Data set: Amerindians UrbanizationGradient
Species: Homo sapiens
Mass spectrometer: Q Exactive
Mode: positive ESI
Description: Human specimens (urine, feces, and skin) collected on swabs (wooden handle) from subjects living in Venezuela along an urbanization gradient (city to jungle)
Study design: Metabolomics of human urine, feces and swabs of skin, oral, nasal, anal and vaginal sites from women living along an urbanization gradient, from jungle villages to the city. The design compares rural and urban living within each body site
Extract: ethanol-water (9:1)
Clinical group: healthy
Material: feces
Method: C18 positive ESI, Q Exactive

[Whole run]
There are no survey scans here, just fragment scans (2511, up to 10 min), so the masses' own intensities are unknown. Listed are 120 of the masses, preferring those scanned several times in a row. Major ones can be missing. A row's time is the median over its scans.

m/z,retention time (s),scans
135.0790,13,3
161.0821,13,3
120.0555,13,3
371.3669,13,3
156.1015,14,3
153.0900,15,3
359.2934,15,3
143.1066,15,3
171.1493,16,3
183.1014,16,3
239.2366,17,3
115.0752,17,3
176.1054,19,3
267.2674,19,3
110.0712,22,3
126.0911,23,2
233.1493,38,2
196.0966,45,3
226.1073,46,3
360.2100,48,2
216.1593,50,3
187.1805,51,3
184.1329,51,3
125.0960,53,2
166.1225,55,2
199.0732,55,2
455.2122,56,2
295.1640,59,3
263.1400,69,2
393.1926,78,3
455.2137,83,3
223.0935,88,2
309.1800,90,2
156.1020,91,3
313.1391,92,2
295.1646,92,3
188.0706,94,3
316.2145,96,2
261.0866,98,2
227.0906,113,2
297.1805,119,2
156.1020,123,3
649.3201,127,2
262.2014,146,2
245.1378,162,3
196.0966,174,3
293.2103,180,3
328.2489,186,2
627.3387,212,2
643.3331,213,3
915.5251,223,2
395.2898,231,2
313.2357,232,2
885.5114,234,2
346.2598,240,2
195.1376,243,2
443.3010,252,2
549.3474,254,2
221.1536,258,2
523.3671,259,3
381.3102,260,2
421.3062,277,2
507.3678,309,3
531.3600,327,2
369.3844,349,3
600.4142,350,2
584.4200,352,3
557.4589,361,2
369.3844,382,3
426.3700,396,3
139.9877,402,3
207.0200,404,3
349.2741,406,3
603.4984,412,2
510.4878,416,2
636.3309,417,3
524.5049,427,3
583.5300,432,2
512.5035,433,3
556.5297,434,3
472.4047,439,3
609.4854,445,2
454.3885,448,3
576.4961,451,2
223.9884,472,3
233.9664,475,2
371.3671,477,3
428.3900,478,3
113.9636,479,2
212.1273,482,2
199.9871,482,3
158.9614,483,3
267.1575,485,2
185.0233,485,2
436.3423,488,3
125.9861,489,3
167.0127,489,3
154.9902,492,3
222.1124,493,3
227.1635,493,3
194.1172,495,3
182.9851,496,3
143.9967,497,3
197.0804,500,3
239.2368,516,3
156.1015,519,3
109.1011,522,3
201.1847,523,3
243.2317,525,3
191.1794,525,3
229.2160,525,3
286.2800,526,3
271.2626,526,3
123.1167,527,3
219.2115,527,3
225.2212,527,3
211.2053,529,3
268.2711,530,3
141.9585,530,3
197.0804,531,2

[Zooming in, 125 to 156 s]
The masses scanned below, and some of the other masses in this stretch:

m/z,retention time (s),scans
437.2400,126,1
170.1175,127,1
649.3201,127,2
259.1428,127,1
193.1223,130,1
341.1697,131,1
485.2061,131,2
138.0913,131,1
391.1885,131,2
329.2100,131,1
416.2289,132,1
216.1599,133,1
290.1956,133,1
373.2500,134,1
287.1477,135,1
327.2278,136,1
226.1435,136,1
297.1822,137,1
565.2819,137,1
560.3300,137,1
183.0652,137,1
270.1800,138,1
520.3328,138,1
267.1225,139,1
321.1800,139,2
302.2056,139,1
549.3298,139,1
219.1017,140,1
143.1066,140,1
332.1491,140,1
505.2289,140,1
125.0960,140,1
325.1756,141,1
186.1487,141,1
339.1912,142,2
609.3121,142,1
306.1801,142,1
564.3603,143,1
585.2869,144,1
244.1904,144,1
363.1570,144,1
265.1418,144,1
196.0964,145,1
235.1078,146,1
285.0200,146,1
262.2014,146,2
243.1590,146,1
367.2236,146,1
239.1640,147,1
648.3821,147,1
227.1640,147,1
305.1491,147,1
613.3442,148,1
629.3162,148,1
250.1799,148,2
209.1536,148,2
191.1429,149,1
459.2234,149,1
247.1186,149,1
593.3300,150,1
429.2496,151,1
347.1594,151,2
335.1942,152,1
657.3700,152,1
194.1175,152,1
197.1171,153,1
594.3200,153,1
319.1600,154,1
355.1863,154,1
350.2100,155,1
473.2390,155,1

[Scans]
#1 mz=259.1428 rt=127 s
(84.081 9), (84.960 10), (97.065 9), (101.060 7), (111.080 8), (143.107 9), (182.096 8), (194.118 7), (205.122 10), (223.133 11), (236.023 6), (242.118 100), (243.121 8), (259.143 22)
Losses from the precursor: NH3 to 242.118. Ranked ion formulas (unconfirmed): C15H19N2O2+ 0.85. Top candidate: [M+H]+ of C15H18N2O2. If C15H19N2O2+: assigned ions: 242.118 C15H16NO2+, 205.122 C13H17O2+, 194.118 C11H16NO2+, 182.096 C13H12N+, 143.107 C8H15O2+, 111.080 C7H11O+, 101.060 C5H9O2+, 97.065 C6H9O+, 84.081 C5H10N+. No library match.

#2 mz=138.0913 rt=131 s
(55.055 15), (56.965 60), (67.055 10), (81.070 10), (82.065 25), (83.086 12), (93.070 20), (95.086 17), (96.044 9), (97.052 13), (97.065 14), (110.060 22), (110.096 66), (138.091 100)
Composition C8H12NO+; not identified further. Estimated probability 0.99.
Annotated peaks: m/z 55.055 C4H7+ | m/z 67.055 C5H7+ | m/z 81.070 C6H9+ | m/z 82.065 C5H8N+ | m/z 83.086 C6H11+ | m/z 93.070 C7H9+ | m/z 95.086 C7H11+ | m/z 96.044 C5H6NO+ | m/z 97.065 C6H9O+ | m/z 110.060 C6H8NO+ | m/z 110.096 C7H12N+ | m/z 138.091 C8H12NO+ precursor

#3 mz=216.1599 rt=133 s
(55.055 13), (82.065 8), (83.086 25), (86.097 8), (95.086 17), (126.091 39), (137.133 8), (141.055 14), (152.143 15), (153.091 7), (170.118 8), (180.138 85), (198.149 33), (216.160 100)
Composition C11H22NO3+; not identified further. Estimated probability 0.98.
Annotated peaks: m/z 55.055 C4H7+ | m/z 82.065 C5H8N+ | m/z 83.086 C6H11+ | m/z 86.097 C5H12N+ | m/z 95.086 C7H11+ | m/z 126.091 C7H12NO+ | m/z 137.133 C10H17+ | m/z 152.143 C10H18N+ | m/z 153.091 C9H13O2+ | m/z 170.118 C9H16NO2+ | m/z 180.138 C11H18NO+ | m/z 198.149 C11H20NO2+ | m/z 216.160 C11H22NO3+ precursor

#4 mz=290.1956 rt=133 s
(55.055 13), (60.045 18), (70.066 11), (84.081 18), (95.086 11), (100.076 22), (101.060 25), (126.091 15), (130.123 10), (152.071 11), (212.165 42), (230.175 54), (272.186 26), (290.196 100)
Likely formula C14H27NO5 ([M+H]+, ion C14H28NO5+). Estimated probability 0.92.
Annotated peaks: m/z 55.055 C4H7+ | m/z 60.045 C2H6NO+ | m/z 70.066 C4H8N+ | m/z 84.081 C5H10N+ | m/z 95.086 C7H11+ | m/z 100.076 C5H10NO+ | m/z 101.060 C5H9O2+ | m/z 126.091 C7H12NO+ | m/z 130.123 C7H16NO+ | m/z 152.071 C8H10NO2+ | m/z 212.165 C12H22NO2+ | m/z 230.175 C12H24NO3+ | m/z 272.186 C14H26NO4+ | m/z 290.196 C14H28NO5+ precursor

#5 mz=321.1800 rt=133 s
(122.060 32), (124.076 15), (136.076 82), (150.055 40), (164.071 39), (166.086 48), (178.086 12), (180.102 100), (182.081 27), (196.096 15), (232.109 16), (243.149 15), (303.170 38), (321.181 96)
Best ion formula, uncertain: C17H25N2O4+. Estimated probability 0.77.
Annotated peaks: m/z 122.060 C7H8NO+ | m/z 124.076 C7H10NO+ | m/z 136.076 C8H10NO+ | m/z 150.055 C8H8NO2+ | m/z 164.071 C9H10NO2+ | m/z 166.086 C9H12NO2+ | m/z 178.086 C10H12NO2+ | m/z 180.102 C10H14NO2+ | m/z 182.081 C9H12NO3+ | m/z 196.096 C10H14NO3+ | m/z 232.109 C14H16O3+• | m/z 243.149 C15H19N2O+ | m/z 303.170 C17H23N2O3+ | m/z 321.181 C17H25N2O4+ precursor

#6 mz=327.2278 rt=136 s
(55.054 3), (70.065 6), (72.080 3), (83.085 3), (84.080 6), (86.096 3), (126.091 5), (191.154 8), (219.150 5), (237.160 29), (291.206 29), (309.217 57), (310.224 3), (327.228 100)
Best ion formula, uncertain: C17H31N2O4+. Estimated probability 0.70.
Annotated peaks: m/z 55.054 C4H7+ | m/z 70.065 C4H8N+ | m/z 72.080 C4H10N+ | m/z 83.085 C6H11+ | m/z 84.080 C5H10N+ | m/z 86.096 C5H12N+ | m/z 126.091 C7H12NO+ | m/z 191.154 C12H19N2+ | m/z 237.160 C13H21N2O2+ | m/z 291.206 C17H27N2O2+ | m/z 309.217 C17H29N2O3+ | m/z 327.228 C17H31N2O4+ precursor

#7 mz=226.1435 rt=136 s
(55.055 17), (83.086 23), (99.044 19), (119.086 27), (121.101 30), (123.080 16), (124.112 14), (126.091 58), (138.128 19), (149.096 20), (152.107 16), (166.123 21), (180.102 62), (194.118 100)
Composition C12H20NO3+; not identified further. Estimated probability 0.99.
Annotated peaks: m/z 55.055 C4H7+ | m/z 83.086 C6H11+ | m/z 99.044 C5H7O2+ | m/z 119.086 C9H11+ | m/z 123.080 C8H11O+ | m/z 124.112 C8H14N+ | m/z 126.091 C7H12NO+ | m/z 138.128 C9H16N+ | m/z 149.096 C10H13O+ | m/z 152.107 C9H14NO+ | m/z 166.123 C10H16NO+ | m/z 180.102 C10H14NO2+ | m/z 194.118 C11H16NO2+

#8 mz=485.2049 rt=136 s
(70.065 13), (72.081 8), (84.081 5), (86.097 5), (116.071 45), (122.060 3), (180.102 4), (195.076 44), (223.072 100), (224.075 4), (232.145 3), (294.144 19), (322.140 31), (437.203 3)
Fragments with one fitting formula: 116.071 C5H10NO2+, 84.081 C5H10N+, 72.081 C4H10N+, 70.065 C4H8N+. No confident formula. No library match.

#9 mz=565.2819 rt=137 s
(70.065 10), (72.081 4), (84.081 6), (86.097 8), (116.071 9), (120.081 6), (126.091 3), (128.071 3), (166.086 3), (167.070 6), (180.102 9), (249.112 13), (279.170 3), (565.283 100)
Fragments with one fitting formula: 120.081 C8H10N+, 116.071 C5H10NO2+, 86.097 C5H12N+, 84.081 C5H10N+, 72.081 C4H10N+, 70.065 C4H8N+. Commonly read as 120.081 (phenylalanine immonium), 86.097 (leucine or isoleucine immonium), 84.081 (lysine or pipecolate immonium), though other structures fit. No confident formula. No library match.

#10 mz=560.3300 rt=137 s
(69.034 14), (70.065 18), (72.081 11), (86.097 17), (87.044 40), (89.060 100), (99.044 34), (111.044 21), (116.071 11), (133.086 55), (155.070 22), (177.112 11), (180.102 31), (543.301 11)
Composition C24H50NO13+; not identified further. Estimated probability 0.99.
Annotated peaks: m/z 69.034 C4H5O+ | m/z 87.044 C4H7O2+ | m/z 89.060 C4H9O2+ | m/z 99.044 C5H7O2+ | m/z 111.044 C6H7O2+ | m/z 133.086 C6H13O3+ | m/z 155.070 C8H11O3+ | m/z 177.112 C8H17O4+ | m/z 180.102 C10H14NO2+ | m/z 543.301 C24H47O13+

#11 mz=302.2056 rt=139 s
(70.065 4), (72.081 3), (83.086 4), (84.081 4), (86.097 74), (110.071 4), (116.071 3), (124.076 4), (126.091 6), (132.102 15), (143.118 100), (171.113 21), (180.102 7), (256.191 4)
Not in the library, but it fragments like ValylIsoleucine (CCC(C)C(NC(=O)C(N)C(C)C)C(=O)O) offset by +71.0371 = +C3H5NO. 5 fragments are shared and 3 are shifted. So [M+H]+ of C14H27N3O4. The formula is firmer than the structure.
Annotated peaks: m/z 70.065 C4H8N+ | m/z 72.081 C4H10N+ | m/z 84.081 C5H10N+ | m/z 86.097 C5H12N+ | m/z 116.071 C5H10NO2+ | m/z 126.091 C7H12NO+ | m/z 132.102 C6H14NO2+ | m/z 143.118 C7H15N2O+

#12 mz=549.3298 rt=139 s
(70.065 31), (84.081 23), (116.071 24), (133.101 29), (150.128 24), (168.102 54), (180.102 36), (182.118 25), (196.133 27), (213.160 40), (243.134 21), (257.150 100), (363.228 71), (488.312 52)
Fragments with one fitting formula: 150.128 C10H16N+, 133.101 C10H13+, 116.071 C5H10NO2+, 84.081 C5H10N+, 70.065 C4H8N+. Commonly read as 84.081 (lysine or pipecolate immonium), 70.065 (proline immonium), though other structures fit. No confident formula. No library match.

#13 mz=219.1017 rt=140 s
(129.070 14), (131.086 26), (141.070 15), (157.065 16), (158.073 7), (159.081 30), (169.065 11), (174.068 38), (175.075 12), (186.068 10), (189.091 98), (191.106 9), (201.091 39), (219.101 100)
Composition C13H15O3+; not identified further. Estimated probability 1.00.
Annotated peaks: m/z 129.070 C10H9+ | m/z 131.086 C10H11+ | m/z 141.070 C11H9+ | m/z 157.065 C11H9O+ | m/z 159.081 C11H11O+ | m/z 169.065 C12H9O+ | m/z 174.068 C11H10O2+• | m/z 175.075 C11H11O2+ | m/z 186.068 C12H10O2+• | m/z 189.091 C12H13O2+ | m/z 191.106 C12H15O2+ | m/z 201.091 C13H13O2+ | m/z 219.101 C13H15O3+ precursor

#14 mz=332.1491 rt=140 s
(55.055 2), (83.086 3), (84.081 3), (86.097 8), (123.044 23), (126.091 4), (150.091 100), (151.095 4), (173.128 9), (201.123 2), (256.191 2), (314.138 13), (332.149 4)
Likely formula C18H21NO5 ([M+H]+, ion C18H22NO5+). Estimated probability 0.92.
Annotated peaks: m/z 86.097 C5H12N+ | m/z 123.044 C7H7O2+ | m/z 126.091 C7H12NO+ | m/z 150.091 C9H12NO+ | m/z 314.138 C18H20NO4+ | m/z 332.149 C18H22NO5+ precursor

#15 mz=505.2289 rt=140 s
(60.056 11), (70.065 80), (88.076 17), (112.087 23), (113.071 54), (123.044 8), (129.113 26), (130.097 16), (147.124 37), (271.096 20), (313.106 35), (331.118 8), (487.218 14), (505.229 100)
Losses from the precursor: H2O to 487.218. Fragments with one fitting formula: 147.124 C5H15N4O+, 113.071 C5H9N2O+, 88.076 C4H10NO+, 70.065 C4H8N+. Commonly read as 70.065 (proline immonium), though other structures fit. Ranked ion formulas (unconfirmed): C24H33N4O8+ 0.18. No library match.

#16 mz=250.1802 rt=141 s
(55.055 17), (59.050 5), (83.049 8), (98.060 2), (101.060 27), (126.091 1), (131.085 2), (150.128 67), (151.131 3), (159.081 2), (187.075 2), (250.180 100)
Composition C15H24NO2+; not identified further. Estimated probability 1.00.
Annotated peaks: m/z 55.055 C4H7+ | m/z 59.050 C3H7O+ | m/z 83.049 C5H7O+ | m/z 101.060 C5H9O2+ | m/z 150.128 C10H16N+ | m/z 250.180 C15H24NO2+ precursor

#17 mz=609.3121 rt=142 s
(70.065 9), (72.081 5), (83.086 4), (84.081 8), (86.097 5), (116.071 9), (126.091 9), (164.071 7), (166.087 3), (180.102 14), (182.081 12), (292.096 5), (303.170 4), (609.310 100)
Fragments with one fitting formula: 116.071 C5H10NO2+, 86.097 C5H12N+, 84.081 C5H10N+, 83.086 C6H11+, 72.081 C4H10N+, 70.065 C4H8N+. Commonly read as 84.081 (lysine or pipecolate immonium), 70.065 (proline immonium), though other structures fit. No confident formula. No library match.

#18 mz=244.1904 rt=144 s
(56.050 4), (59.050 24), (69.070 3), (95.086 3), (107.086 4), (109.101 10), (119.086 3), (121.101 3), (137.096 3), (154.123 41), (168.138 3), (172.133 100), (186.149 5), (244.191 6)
Composition C13H26NO3+; not identified further. Estimated probability 0.96.
Annotated peaks: m/z 59.050 C3H7O+ | m/z 109.101 C8H13+ | m/z 154.123 C9H16NO+ | m/z 172.133 C9H18NO2+ | m/z 186.149 C10H20NO2+ | m/z 244.191 C13H26NO3+ precursor

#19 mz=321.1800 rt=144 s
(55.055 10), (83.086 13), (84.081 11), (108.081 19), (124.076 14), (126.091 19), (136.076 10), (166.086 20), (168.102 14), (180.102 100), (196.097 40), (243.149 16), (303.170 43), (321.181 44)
Best ion formula, uncertain: C17H25N2O4+. Estimated probability 0.76.
Annotated peaks: m/z 55.055 C4H7+ | m/z 83.086 C6H11+ | m/z 84.081 C5H10N+ | m/z 108.081 C7H10N+ | m/z 124.076 C7H10NO+ | m/z 126.091 C7H12NO+ | m/z 136.076 C8H10NO+ | m/z 166.086 C9H12NO2+ | m/z 168.102 C9H14NO2+ | m/z 180.102 C10H14NO2+ | m/z 196.097 C10H14NO3+ | m/z 243.149 C15H19N2O+ | m/z 303.170 C17H23N2O3+ | m/z 321.181 C17H25N2O4+ precursor

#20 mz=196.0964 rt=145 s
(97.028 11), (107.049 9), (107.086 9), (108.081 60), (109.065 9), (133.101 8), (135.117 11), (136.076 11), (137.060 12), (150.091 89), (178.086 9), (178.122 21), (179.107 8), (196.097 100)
Composition C10H14NO3+; not identified further. Estimated probability 0.99.
Annotated peaks: m/z 97.028 C5H5O2+ | m/z 107.049 C7H7O+ | m/z 107.086 C8H11+ | m/z 108.081 C7H10N+ | m/z 109.065 C7H9O+ | m/z 136.076 C8H10NO+ | m/z 137.060 C8H9O2+ | m/z 150.091 C9H12NO+ | m/z 178.086 C10H12NO2+ | m/z 196.097 C10H14NO3+ precursor

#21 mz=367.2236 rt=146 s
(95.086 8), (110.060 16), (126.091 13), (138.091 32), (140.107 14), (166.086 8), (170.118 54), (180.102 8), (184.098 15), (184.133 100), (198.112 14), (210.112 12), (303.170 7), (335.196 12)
Losses from the precursor: CH4O to 335.196. Ranked ion formulas (unconfirmed): C19H31N2O5+ 0.52. Top candidate: [M+H]+ of C19H30N2O5. If C19H31N2O5+: fragments: 335.196 C18H27N2O4+, 303.170 C17H23N2O3+, 210.112 C11H16NO3+, 198.112 C10H16NO3+, 184.133 C10H18NO2+, 184.098 C9H14NO3+, 180.102 C10H14NO2+, 170.118 C9H16NO2+, 166.086 C9H12NO2+, 140.107 C8H14NO+, 138.091 C8H12NO+, 126.091 C7H12NO+, 110.060 C6H8NO+, 95.086 C7H11+. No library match.

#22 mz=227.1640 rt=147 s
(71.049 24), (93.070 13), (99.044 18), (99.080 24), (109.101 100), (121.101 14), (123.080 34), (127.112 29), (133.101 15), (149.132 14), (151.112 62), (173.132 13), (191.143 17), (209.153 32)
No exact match. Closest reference: 7-methylidene-10-oxo-4-propan-2-ylundec-5-enoic acid, C=C(C=CC(CCC(=O)O)C(C)C)CCC(C)=O ([M+H]+ 253.1798), shifted by -26.0157 (-C2H2). (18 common, 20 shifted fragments) That gives C13H22O3 ([M+H]+). The link is tentative.
Annotated peaks: m/z 71.049 C4H7O+ | m/z 93.070 C7H9+ | m/z 99.044 C5H7O2+ | m/z 109.101 C8H13+ | m/z 123.080 C8H11O+ | m/z 127.112 C8H15O+ | m/z 133.101 C10H13+ | m/z 149.132 C11H17+ | m/z 151.112 C10H15O+ | m/z 173.132 C13H17+ | m/z 191.143 C13H19O+ | m/z 209.153 C13H21O2+

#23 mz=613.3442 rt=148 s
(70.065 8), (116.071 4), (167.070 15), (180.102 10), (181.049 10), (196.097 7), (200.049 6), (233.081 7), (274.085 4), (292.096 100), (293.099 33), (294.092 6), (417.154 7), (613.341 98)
Likely HO-PEG13-OH, OCCOCCOCCOCCOCCOCCOCCOCCOCCOCCOCCOCCOCCO (C26H54O14, [M+Na]+). Estimated probability 0.87. Likely class: Organooxygen compounds. Another ion of the same compound would help confirm this.
Annotated peaks: m/z 167.070 C9H11O3+ | m/z 181.049 C9H9O4+ | m/z 233.081 C13H13O4+ | m/z 292.096 C15H16O6+• | m/z 613.341 C26H54NaO14+ precursor

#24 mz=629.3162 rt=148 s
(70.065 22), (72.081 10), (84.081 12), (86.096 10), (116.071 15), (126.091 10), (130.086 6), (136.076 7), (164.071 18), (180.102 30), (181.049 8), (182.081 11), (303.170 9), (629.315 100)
Comes out with scan 23, and the two masses fit one molecule, C26H54O14, as [M+Na]+ there and [M+K]+ here. Without that clue: Fragments with one fitting formula: 116.071 C5H10NO2+, 86.096 C5H12N+, 84.081 C5H10N+, 72.081 C4H10N+, 70.065 C4H8N+. Commonly read as 84.081 (lysine or pipecolate immonium), 70.065 (proline immonium), though other structures fit. No confident formula. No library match.

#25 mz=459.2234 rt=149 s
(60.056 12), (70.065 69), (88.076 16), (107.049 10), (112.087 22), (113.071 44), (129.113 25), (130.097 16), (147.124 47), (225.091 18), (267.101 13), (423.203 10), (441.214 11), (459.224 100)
Best ion formula, uncertain: C23H31N4O6+. Another ion of the same compound would help confirm this. Estimated probability 0.59.
Annotated peaks: m/z 70.065 C4H8N+ | m/z 88.076 C4H10NO+ | m/z 107.049 C7H7O+ | m/z 112.087 C5H10N3+ | m/z 113.071 C5H9N2O+ | m/z 129.113 C5H13N4+ | m/z 130.097 C5H12N3O+ | m/z 147.124 C5H15N4O+ | m/z 225.091 C15H13O2+ | m/z 267.101 C17H15O3+ | m/z 423.203 C23H27N4O4+ | m/z 441.214 C23H29N4O5+ | m/z 459.224 C23H31N4O6+ precursor

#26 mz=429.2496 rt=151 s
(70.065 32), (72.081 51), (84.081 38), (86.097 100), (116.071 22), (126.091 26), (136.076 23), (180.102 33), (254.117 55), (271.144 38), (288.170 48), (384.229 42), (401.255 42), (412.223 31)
Best ion formula, uncertain: C23H33N4O4+. Estimated probability 0.62.
Annotated peaks: m/z 70.065 C4H8N+ | m/z 72.081 C4H10N+ | m/z 84.081 C5H10N+ | m/z 86.097 C5H12N+ | m/z 116.071 C5H10NO2+ | m/z 126.091 C7H12NO+ | m/z 136.076 C8H10NO+ | m/z 180.102 C10H14NO2+ | m/z 254.117 C16H16NO2+ | m/z 271.144 C16H19N2O2+ | m/z 288.170 C16H22N3O2+ | m/z 384.229 C22H30N3O3+ | m/z 401.255 C22H33N4O3+ | m/z 412.223 C23H30N3O4+

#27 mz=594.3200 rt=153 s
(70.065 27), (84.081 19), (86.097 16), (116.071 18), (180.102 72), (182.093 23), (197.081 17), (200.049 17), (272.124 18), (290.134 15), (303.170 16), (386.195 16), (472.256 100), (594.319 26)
Fragments with one fitting formula: 116.071 C5H10NO2+, 86.097 C5H12N+, 84.081 C5H10N+, 70.065 C4H8N+. Commonly read as 86.097 (leucine or isoleucine immonium), 84.081 (lysine or pipecolate immonium), 70.065 (proline immonium), though other structures fit. No confident formula. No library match.

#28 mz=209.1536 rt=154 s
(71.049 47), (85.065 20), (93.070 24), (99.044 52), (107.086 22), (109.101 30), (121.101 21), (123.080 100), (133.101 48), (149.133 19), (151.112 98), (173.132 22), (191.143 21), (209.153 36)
Composition C13H21O2+; not identified further. Estimated probability 1.00.
Annotated peaks: m/z 71.049 C4H7O+ | m/z 85.065 C5H9O+ | m/z 93.070 C7H9+ | m/z 99.044 C5H7O2+ | m/z 107.086 C8H11+ | m/z 109.101 C8H13+ | m/z 123.080 C8H11O+ | m/z 133.101 C10H13+ | m/z 149.133 C11H17+ | m/z 151.112 C10H15O+ | m/z 173.132 C13H17+ | m/z 191.143 C13H19O+ | m/z 209.153 C13H21O2+ precursor

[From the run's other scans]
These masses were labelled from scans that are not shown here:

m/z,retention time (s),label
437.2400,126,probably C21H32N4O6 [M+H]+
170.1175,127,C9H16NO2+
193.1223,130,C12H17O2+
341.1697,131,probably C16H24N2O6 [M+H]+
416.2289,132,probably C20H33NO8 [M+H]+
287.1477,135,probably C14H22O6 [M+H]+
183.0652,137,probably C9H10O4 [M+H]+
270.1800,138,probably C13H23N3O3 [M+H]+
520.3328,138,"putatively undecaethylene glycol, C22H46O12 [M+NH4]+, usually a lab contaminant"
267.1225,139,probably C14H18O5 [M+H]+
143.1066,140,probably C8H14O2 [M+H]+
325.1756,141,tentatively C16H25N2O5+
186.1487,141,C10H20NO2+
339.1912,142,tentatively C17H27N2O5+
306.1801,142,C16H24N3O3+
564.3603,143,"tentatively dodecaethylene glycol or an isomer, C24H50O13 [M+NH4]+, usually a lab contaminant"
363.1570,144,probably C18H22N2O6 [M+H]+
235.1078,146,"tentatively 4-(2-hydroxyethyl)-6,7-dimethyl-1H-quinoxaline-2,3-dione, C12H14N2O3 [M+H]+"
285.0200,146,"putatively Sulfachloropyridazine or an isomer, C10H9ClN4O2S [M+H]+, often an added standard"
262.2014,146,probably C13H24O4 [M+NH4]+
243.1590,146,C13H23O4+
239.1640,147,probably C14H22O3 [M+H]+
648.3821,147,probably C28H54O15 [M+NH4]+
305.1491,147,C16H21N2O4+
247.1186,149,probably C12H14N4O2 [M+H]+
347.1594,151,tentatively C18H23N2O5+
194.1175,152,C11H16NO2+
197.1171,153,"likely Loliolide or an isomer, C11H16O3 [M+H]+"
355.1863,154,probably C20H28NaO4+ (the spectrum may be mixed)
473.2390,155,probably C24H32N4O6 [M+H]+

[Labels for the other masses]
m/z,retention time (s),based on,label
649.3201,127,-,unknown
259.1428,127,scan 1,unknown
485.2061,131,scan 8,unknown
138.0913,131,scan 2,C8H12NO+
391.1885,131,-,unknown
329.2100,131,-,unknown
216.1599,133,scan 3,C11H22NO3+
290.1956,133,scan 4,probably C14H27NO5 [M+H]+
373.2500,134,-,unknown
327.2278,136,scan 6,tentatively C17H31N2O4+
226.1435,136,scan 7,C12H20NO3+
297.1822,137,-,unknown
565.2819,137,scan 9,unknown
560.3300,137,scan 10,C24H50NO13+
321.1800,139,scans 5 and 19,tentatively C17H25N2O4+
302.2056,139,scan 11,probably C14H27N3O4 [M+H]+
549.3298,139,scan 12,unknown
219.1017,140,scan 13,C13H15O3+
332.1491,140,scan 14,probably C18H21NO5 [M+H]+
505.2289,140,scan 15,unknown
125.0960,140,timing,probably [M+H-H2O]+ of the molecule that gives 143.1066 (C8H14O2)
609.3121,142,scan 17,unknown
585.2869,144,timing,"probably [M+K]+ of the molecule that gives 564.3603 (tentatively dodecaethylene glycol or an isomer), usually a lab contaminant"
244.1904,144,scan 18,C13H26NO3+
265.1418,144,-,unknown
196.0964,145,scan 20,C10H14NO3+
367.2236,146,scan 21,unknown
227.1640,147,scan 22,probably C13H22O3 [M+H]+
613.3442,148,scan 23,"likely HO-PEG13-OH, C26H54O14 [M+Na]+, usually a lab contaminant"
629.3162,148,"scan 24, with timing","probably [M+K]+ of the molecule that gives 613.3442 (likely HO-PEG13-OH), usually a lab contaminant"
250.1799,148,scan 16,C15H24NO2+
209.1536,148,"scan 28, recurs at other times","C13H21O2+ (perhaps background, or a peak's tail)"
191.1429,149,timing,probably [M+H-2H2O]+ of the molecule that gives 227.1640 (C13H22O3)
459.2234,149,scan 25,tentatively C23H31N4O6+
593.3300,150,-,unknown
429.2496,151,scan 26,tentatively C23H33N4O4+
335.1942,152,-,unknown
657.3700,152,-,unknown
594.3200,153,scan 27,unknown
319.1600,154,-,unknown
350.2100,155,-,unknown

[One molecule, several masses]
- At 140 s, 2 masses probably come from one molecule, C8H14O2: 143.1066 [M+H]+ and 125.0960 [M+H-H2O]+.
- At 143 s, 2 masses probably come from one molecule, tentatively dodecaethylene glycol or an isomer (C24H50O13), usually a lab contaminant: 564.3603 [M+NH4]+ and 585.2869 [M+K]+.
- At 147 s, 2 masses probably come from one molecule, C13H22O3: 227.1640 [M+H]+ and 191.1429 [M+H-2H2O]+.
- At 148 s, 2 masses probably come from one molecule, likely HO-PEG13-OH (C26H54O14), usually a lab contaminant: 613.3442 [M+Na]+ and 629.3162 [M+K]+.